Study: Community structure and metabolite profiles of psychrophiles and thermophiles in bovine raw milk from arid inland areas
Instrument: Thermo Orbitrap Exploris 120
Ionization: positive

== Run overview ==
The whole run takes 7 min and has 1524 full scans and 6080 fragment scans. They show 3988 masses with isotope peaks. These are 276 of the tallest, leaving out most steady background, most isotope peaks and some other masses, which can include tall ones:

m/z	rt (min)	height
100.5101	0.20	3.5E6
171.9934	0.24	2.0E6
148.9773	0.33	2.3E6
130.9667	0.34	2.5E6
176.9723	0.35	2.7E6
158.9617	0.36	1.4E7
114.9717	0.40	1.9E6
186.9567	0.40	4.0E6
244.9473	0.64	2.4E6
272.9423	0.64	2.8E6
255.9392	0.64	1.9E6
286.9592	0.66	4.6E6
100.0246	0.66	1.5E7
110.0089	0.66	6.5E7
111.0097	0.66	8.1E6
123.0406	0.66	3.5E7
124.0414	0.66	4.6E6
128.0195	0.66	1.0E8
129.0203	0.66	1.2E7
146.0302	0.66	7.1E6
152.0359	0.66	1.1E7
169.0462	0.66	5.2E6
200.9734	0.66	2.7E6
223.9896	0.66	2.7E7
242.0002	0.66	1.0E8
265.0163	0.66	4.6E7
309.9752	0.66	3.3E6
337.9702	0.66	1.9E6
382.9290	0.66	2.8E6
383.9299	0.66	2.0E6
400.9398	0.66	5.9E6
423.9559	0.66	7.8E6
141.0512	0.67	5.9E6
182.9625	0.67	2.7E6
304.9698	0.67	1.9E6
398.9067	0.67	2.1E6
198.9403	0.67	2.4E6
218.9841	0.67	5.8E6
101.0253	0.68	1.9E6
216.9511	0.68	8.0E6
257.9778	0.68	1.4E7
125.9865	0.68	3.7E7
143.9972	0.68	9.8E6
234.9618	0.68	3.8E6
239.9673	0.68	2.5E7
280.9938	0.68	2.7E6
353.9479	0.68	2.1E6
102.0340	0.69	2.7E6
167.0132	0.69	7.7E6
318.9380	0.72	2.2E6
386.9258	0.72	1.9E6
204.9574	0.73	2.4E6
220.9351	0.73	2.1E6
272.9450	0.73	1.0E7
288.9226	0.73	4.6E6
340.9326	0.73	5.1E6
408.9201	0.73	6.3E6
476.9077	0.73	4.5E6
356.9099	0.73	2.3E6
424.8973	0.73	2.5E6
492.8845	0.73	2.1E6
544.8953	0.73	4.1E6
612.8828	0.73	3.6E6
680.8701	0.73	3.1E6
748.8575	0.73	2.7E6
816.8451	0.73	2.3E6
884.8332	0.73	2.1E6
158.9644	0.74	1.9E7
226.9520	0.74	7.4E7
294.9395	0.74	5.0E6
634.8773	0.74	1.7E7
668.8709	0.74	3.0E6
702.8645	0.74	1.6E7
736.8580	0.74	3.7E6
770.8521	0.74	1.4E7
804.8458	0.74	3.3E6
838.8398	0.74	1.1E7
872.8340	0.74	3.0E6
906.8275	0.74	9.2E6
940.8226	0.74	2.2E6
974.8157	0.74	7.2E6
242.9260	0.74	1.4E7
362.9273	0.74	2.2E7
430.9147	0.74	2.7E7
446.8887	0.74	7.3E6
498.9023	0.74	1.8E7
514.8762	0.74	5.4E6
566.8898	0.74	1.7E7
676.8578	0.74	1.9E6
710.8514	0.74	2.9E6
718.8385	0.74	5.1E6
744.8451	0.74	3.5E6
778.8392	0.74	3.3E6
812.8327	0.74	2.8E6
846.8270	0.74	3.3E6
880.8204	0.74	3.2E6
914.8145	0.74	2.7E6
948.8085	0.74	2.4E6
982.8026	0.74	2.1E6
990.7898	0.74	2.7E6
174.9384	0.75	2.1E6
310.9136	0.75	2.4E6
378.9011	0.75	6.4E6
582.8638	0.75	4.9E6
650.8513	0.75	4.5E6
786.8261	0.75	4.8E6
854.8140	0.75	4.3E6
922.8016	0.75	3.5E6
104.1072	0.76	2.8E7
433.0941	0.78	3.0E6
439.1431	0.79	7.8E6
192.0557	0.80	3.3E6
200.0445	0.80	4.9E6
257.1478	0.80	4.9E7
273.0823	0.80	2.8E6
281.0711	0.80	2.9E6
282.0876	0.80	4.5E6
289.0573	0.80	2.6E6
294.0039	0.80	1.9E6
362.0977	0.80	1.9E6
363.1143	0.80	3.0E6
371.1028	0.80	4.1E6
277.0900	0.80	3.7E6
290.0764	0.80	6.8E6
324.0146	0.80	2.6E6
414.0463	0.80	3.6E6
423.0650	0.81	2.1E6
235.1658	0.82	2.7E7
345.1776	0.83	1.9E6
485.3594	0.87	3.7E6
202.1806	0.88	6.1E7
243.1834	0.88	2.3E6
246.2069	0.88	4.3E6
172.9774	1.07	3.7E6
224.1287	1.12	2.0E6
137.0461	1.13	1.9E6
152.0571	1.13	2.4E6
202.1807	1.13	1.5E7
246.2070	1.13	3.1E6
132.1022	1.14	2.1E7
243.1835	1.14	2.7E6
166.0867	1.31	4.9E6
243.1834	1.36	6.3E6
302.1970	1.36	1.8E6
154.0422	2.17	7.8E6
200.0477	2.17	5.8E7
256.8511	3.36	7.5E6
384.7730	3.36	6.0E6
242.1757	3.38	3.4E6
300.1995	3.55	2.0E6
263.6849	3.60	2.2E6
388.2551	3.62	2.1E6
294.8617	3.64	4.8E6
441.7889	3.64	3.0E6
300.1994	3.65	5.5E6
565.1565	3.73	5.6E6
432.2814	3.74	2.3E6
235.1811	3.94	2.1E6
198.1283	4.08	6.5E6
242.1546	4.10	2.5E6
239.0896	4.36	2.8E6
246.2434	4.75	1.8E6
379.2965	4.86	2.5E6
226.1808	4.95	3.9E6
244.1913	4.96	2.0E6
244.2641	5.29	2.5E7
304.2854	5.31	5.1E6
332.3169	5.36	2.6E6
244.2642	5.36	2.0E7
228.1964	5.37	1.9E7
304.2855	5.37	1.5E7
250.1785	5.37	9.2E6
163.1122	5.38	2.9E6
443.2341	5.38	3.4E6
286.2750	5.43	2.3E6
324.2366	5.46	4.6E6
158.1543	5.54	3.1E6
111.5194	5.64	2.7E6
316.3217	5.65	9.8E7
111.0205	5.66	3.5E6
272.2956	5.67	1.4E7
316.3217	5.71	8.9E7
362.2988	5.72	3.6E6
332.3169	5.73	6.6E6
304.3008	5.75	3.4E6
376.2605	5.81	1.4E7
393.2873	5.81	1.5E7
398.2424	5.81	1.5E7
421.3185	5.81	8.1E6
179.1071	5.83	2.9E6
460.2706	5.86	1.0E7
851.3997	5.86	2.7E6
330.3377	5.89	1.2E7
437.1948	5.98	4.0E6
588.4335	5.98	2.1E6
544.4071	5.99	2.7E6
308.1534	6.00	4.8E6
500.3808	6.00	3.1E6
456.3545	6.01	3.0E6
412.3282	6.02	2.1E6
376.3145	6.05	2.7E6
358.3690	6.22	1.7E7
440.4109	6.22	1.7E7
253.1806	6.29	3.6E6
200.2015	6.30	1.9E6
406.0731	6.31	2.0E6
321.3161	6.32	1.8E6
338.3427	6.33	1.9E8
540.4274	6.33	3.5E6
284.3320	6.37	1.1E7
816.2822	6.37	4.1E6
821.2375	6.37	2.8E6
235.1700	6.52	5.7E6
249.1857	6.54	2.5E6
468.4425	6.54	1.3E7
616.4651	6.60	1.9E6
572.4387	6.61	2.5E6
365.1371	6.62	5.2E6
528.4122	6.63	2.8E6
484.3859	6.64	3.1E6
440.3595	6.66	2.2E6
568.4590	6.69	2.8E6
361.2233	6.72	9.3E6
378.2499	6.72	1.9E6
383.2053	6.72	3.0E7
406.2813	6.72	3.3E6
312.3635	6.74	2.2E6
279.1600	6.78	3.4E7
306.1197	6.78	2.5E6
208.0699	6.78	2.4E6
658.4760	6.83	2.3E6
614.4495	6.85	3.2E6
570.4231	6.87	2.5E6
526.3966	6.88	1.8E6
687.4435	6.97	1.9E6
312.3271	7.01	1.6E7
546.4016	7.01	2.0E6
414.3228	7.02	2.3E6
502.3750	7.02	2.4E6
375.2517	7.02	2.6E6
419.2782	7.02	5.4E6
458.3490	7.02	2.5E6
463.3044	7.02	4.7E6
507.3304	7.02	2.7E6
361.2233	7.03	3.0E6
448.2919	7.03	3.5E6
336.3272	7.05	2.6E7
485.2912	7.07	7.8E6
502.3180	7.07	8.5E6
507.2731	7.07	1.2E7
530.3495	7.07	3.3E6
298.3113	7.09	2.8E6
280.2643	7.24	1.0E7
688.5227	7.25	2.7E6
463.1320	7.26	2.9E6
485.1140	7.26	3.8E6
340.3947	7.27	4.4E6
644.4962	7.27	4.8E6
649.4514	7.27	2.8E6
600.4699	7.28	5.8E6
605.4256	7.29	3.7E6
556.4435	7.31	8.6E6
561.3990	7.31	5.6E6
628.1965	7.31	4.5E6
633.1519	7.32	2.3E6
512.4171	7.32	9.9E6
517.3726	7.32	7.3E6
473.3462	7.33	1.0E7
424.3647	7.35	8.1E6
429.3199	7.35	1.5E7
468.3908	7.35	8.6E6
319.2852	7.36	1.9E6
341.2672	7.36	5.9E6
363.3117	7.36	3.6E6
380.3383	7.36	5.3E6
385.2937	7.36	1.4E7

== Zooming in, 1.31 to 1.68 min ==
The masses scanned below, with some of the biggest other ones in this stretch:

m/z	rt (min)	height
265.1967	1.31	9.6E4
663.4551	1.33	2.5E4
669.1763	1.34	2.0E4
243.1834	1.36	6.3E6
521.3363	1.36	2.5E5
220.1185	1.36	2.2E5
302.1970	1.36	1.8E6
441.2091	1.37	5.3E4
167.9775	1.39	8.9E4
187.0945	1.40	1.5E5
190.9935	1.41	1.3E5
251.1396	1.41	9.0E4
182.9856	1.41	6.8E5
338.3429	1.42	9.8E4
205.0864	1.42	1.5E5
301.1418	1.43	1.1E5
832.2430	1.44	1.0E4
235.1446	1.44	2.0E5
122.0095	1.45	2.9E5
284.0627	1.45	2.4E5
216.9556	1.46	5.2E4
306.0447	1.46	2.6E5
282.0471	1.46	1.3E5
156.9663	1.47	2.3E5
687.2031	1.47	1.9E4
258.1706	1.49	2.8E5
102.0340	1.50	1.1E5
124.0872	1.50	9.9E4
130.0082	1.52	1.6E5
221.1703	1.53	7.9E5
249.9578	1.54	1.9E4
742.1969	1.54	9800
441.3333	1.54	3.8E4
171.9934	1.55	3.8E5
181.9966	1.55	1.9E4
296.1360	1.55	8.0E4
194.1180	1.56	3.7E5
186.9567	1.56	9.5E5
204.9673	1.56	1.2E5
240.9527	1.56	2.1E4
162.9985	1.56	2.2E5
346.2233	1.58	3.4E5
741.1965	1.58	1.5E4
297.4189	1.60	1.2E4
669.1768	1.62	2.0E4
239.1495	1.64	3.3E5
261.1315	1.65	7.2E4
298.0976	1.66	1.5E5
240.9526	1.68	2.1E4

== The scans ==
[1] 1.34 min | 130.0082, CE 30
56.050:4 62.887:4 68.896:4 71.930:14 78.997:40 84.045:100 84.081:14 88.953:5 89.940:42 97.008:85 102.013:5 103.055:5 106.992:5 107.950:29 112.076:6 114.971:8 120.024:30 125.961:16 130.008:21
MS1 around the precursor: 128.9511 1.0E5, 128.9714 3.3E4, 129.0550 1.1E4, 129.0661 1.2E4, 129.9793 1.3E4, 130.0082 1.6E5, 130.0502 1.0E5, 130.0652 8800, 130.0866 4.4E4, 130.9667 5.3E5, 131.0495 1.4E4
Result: Probably not a sample metabolite as such: aluminium adduct ion, AlC3H5NO3+. (p = 0.52) The spectrum may be mixed.

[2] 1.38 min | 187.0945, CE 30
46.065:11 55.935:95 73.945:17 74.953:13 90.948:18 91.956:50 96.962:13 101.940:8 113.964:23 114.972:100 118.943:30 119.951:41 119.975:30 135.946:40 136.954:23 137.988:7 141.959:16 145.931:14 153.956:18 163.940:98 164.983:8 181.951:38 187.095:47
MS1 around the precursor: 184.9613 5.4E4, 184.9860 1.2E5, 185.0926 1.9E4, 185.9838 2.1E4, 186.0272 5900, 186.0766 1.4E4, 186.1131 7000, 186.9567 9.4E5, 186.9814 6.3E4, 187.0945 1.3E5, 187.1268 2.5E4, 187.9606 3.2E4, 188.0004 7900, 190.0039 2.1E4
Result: Reads as inorganic or metal-containing ion. (p = 0.80) The spectrum may be mixed.

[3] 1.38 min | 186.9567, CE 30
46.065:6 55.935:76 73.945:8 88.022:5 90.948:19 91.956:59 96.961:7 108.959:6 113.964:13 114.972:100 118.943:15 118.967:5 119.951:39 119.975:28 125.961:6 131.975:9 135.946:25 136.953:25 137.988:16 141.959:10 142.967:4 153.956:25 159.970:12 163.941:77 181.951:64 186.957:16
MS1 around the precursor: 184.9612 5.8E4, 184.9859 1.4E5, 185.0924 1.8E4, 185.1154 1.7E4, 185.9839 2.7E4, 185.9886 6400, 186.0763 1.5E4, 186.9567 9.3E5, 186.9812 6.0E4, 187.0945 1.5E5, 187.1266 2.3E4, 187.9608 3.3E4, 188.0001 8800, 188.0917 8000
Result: Reads as inorganic or metal-containing ion. (p = 0.80)

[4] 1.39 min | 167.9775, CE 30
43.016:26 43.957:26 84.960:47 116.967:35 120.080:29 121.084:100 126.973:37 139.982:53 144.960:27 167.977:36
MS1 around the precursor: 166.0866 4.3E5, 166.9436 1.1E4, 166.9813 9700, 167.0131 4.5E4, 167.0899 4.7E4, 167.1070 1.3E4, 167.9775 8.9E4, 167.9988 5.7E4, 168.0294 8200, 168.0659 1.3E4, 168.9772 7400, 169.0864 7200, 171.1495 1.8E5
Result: Reads as inorganic or metal-containing ion. A better scan would help confirm this. (p = 0.78)

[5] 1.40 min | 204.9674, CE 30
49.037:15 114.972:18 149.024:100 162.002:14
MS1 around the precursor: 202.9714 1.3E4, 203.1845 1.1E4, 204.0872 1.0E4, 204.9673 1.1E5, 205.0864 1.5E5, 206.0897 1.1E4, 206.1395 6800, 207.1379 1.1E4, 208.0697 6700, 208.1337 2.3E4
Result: Reads as inorganic or metal-containing ion. A better scan would help confirm this. (p = 0.78) The spectrum may be mixed.

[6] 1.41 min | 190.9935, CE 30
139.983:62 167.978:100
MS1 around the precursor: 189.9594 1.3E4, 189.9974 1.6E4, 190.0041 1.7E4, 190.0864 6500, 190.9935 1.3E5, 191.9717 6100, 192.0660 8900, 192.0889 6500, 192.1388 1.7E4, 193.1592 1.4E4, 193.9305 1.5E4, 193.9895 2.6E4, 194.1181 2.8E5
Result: Reads as inorganic or metal-containing ion. A better scan would help confirm this. (p = 0.78)

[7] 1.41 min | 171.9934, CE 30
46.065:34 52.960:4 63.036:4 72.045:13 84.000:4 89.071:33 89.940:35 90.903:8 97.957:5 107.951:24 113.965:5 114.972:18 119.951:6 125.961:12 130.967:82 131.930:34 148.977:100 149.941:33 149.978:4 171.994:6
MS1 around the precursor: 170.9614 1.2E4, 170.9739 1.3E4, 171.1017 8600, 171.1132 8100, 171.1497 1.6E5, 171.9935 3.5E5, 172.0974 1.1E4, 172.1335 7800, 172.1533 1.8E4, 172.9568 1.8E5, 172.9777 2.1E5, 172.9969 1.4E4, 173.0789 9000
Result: Reads as inorganic or metal-containing ion. (p = 0.80)

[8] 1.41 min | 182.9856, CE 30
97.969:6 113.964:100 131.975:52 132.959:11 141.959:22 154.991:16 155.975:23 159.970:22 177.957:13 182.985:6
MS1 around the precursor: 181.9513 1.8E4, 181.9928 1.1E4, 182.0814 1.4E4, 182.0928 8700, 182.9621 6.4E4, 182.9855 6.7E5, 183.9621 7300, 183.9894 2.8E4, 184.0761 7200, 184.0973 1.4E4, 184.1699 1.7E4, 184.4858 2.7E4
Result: Reads as inorganic or metal-containing ion. (p = 0.80)

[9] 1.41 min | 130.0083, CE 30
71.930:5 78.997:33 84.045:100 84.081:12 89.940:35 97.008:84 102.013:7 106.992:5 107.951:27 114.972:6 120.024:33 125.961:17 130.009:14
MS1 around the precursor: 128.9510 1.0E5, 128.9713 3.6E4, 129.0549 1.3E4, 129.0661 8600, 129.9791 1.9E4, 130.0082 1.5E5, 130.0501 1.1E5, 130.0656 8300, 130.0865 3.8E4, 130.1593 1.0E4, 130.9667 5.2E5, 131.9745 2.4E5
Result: Probably not a sample metabolite as such: aluminium adduct ion, AlC3H5NO3+. (p = 0.52) The spectrum may be mixed.

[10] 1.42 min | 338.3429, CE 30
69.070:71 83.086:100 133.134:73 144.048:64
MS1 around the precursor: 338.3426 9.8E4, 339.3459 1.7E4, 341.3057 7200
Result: Ion formula probably C22H44NO+. (p = 0.89).
Assigned peaks: 69.070 C5H9+; 83.086 C6H11+
Candidates for C22H43NO [M+H]+, with the chance of each: 4-[(Z)-octadec-9-enyl]morpholine, CCCCCCCCC=CCCCCCCCCN1CCOCC1 (0.08); none of these (0.92)

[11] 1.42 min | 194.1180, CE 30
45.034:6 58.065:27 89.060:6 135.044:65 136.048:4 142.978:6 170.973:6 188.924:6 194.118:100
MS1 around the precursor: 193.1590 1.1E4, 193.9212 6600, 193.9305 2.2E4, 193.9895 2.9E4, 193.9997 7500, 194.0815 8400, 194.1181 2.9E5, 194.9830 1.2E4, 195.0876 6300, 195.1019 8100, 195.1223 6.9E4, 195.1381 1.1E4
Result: Tentatively (4-carboxyphenyl)methyl-trimethylazanium, C[N+](C)(C)Cc1ccc(C(=O)O)cc1 (C11H16NO2, [M]+). (p = 0.54).
Assigned peaks: 45.034 C2H5O+; 58.065 C3H8N+; 135.044 C8H7O2+; 194.118 C11H16NO2+ (precursor)
Candidates for C11H16NO2 [M]+, with the chance of each: (4-carboxyphenyl)methyl-trimethylazanium, C[N+](C)(C)Cc1ccc(C(=O)O)cc1 (0.54); (3-carboxyphenyl)methyl-trimethylazanium, C[N+](C)(C)Cc1cccc(C(=O)O)c1 (0.06); none of these (0.40)

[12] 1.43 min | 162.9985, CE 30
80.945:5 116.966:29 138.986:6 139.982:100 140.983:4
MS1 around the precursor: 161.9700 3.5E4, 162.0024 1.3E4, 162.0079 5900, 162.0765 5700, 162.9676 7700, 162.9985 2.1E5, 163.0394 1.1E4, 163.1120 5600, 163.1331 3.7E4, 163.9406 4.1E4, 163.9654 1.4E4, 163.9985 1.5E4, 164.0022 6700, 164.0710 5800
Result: Reads as inorganic or metal-containing ion. (p = 0.80)

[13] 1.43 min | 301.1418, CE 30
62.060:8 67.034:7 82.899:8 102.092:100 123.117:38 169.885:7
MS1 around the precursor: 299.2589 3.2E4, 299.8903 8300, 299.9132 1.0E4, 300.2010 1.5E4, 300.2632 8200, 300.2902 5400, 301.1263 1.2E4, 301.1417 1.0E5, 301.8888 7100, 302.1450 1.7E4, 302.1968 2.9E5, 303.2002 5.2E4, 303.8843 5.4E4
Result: The ion is C16H22NaO4+. Another ion of the same compound would help confirm this. Some main peaks are unassigned, so the spectrum may be mixed.

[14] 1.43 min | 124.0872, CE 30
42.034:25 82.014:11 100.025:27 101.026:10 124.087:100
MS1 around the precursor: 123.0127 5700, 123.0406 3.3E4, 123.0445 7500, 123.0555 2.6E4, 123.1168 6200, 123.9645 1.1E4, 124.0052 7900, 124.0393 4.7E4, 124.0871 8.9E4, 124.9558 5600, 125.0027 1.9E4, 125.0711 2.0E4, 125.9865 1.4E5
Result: Ion formula probably C6H10N3+.

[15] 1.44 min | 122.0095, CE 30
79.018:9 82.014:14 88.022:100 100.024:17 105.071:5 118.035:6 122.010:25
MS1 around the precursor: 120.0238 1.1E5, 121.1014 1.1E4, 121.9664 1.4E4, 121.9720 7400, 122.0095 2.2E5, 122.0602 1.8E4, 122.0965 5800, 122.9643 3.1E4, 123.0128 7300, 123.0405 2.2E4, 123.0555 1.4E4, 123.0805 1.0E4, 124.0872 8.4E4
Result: Tentatively Dimethyldithiocarbamic acid, CN(C)C(=S)S (C3H7NS2, [M+H]+). (p = 0.50).
Assigned peaks: 88.022 C3H6NS+; 122.010 C3H8NS2+ (precursor)
Candidates for C3H7NS2 [M+H]+, with the chance of each: Dimethyldithiocarbamic acid, CN(C)C(=S)S (0.50); none of these (0.50)

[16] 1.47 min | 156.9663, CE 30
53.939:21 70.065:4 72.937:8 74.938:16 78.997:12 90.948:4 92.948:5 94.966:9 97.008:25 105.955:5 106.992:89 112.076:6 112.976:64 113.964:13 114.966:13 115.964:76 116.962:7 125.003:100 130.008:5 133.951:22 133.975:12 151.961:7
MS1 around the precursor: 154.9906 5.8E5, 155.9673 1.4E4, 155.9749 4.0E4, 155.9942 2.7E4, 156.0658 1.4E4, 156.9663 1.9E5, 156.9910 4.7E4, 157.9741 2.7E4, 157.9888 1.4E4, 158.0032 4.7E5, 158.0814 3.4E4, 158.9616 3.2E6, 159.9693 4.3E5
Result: Reads as inorganic or metal-containing ion. (p = 0.80)

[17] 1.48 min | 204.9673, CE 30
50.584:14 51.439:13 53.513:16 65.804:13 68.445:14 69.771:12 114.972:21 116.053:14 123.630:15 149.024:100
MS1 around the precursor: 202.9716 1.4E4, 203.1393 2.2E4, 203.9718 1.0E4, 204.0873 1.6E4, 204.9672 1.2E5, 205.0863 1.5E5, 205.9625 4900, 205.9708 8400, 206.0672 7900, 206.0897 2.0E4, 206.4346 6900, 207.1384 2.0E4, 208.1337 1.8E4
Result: Reads as inorganic or metal-containing ion. A better scan would help confirm this. (p = 0.78) The spectrum may be mixed.

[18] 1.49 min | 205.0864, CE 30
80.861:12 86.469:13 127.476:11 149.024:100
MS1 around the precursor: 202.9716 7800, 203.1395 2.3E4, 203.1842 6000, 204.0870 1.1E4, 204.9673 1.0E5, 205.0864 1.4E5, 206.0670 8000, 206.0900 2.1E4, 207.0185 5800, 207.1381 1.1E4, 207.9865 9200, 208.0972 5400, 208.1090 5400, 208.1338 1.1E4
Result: The ion is C12H13O3+. A better scan would help confirm this. (p = 0.98).
Assigned peaks: 149.024 C8H5O3+
Candidates for C12H14O4 [M+H-H2O]+, with the chance of each: Monobutyl phthalate, CCCCOC(=O)c1ccccc1C(=O)O (0.13); none of these (0.87)

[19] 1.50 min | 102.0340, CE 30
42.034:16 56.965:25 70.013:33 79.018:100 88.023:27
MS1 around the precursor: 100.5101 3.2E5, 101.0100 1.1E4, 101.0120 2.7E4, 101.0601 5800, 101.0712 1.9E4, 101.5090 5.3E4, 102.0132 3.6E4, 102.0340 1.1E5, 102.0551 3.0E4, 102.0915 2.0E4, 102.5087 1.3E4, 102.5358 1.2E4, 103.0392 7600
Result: Unknown. The spectrum may be mixed.

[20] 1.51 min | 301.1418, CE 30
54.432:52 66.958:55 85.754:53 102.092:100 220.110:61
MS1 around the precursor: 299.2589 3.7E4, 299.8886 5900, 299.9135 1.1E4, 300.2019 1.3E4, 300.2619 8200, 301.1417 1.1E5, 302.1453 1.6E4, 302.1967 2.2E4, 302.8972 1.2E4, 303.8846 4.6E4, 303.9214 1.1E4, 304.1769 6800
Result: The ion is C16H22NaO4+. Another ion of the same compound would help confirm this. Some main peaks are unassigned, so the spectrum may be mixed.

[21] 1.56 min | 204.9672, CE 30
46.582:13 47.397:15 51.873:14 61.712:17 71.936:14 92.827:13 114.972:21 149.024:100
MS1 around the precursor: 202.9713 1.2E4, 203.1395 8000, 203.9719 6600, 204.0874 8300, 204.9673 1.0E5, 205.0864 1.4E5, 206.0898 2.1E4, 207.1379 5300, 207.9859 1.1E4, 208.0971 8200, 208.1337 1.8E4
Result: Reads as inorganic or metal-containing ion. A better scan would help confirm this. (p = 0.78) The spectrum may be mixed.

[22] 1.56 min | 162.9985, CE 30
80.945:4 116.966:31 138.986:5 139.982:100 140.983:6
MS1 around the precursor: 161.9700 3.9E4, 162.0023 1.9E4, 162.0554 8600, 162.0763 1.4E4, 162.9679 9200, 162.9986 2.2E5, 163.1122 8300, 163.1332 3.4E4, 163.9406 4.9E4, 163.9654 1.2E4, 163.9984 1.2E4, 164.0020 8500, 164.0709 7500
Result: Reads as inorganic or metal-containing ion. (p = 0.80)

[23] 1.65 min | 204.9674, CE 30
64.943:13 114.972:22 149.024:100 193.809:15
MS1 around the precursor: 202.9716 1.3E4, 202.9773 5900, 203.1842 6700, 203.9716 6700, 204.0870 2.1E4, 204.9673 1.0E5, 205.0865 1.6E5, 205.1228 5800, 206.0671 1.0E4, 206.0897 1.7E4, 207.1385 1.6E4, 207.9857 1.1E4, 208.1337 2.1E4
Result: Reads as inorganic or metal-containing ion. A better scan would help confirm this. (p = 0.78) The spectrum may be mixed.

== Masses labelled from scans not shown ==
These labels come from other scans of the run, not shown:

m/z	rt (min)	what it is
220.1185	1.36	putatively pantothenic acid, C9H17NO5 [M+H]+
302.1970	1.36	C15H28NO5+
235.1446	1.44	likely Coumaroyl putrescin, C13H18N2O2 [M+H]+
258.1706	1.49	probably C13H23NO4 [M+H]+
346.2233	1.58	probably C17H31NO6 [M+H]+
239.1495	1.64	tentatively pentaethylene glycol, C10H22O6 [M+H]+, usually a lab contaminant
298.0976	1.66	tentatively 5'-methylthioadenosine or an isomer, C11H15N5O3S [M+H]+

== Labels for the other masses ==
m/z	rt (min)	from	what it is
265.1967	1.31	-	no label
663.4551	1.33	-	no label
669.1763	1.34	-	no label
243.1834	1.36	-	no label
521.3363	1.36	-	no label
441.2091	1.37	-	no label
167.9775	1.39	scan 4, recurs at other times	probably an inorganic or metal-containing ion (perhaps background, or a peak's tail)
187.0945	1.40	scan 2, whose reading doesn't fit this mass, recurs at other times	no label (perhaps background, or a peak's tail)
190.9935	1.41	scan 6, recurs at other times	probably an inorganic or metal-containing ion (perhaps background, or a peak's tail)
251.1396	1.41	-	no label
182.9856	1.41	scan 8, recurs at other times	probably an inorganic or metal-containing ion (perhaps background, or a peak's tail)
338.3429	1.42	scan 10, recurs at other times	tentatively C22H44NO+ (perhaps background, or a peak's tail)
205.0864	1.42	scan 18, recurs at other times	probably C12H13O3+ (perhaps background, or a peak's tail)
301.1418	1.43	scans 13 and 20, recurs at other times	probably C16H22NaO4+ (the spectrum may be mixed) (perhaps background, or a peak's tail)
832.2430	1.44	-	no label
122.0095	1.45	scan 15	tentatively Dimethyldithiocarbamic acid, C3H7NS2 [M+H]+, usually a lab contaminant
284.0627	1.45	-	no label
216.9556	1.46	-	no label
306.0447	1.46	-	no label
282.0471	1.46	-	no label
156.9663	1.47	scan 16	probably an inorganic or metal-containing ion
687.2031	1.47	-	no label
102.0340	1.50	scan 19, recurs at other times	no label (perhaps background, or a peak's tail)
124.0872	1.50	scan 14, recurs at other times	tentatively C6H10N3+ (perhaps background, or a peak's tail)
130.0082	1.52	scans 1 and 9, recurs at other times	probably an aluminium adduct ion (perhaps background, or a peak's tail)
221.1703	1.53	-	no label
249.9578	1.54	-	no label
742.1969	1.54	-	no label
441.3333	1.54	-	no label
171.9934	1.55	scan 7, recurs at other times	probably an inorganic or metal-containing ion (perhaps background, or a peak's tail)
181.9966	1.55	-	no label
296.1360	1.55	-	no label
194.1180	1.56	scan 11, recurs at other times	tentatively (4-carboxyphenyl)methyl-trimethylazanium, C11H16NO2 [M]+, usually a lab contaminant (perhaps background, or a peak's tail)
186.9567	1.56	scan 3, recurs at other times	probably an inorganic or metal-containing ion (perhaps background, or a peak's tail)
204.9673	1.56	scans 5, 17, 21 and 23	probably an inorganic or metal-containing ion
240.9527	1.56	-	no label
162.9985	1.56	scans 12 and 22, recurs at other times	probably an inorganic or metal-containing ion (perhaps background, or a peak's tail)
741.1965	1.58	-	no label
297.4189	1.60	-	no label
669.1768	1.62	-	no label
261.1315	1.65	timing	probably [M+Na]+ of the molecule that gives 239.1495 (tentatively pentaethylene glycol), usually a lab contaminant
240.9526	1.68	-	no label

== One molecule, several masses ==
- At 1.64 min, 2 masses probably come from one molecule, tentatively pentaethylene glycol (C10H22O6), usually a lab contaminant: 239.1495 [M+H]+ and 261.1315 [M+Na]+.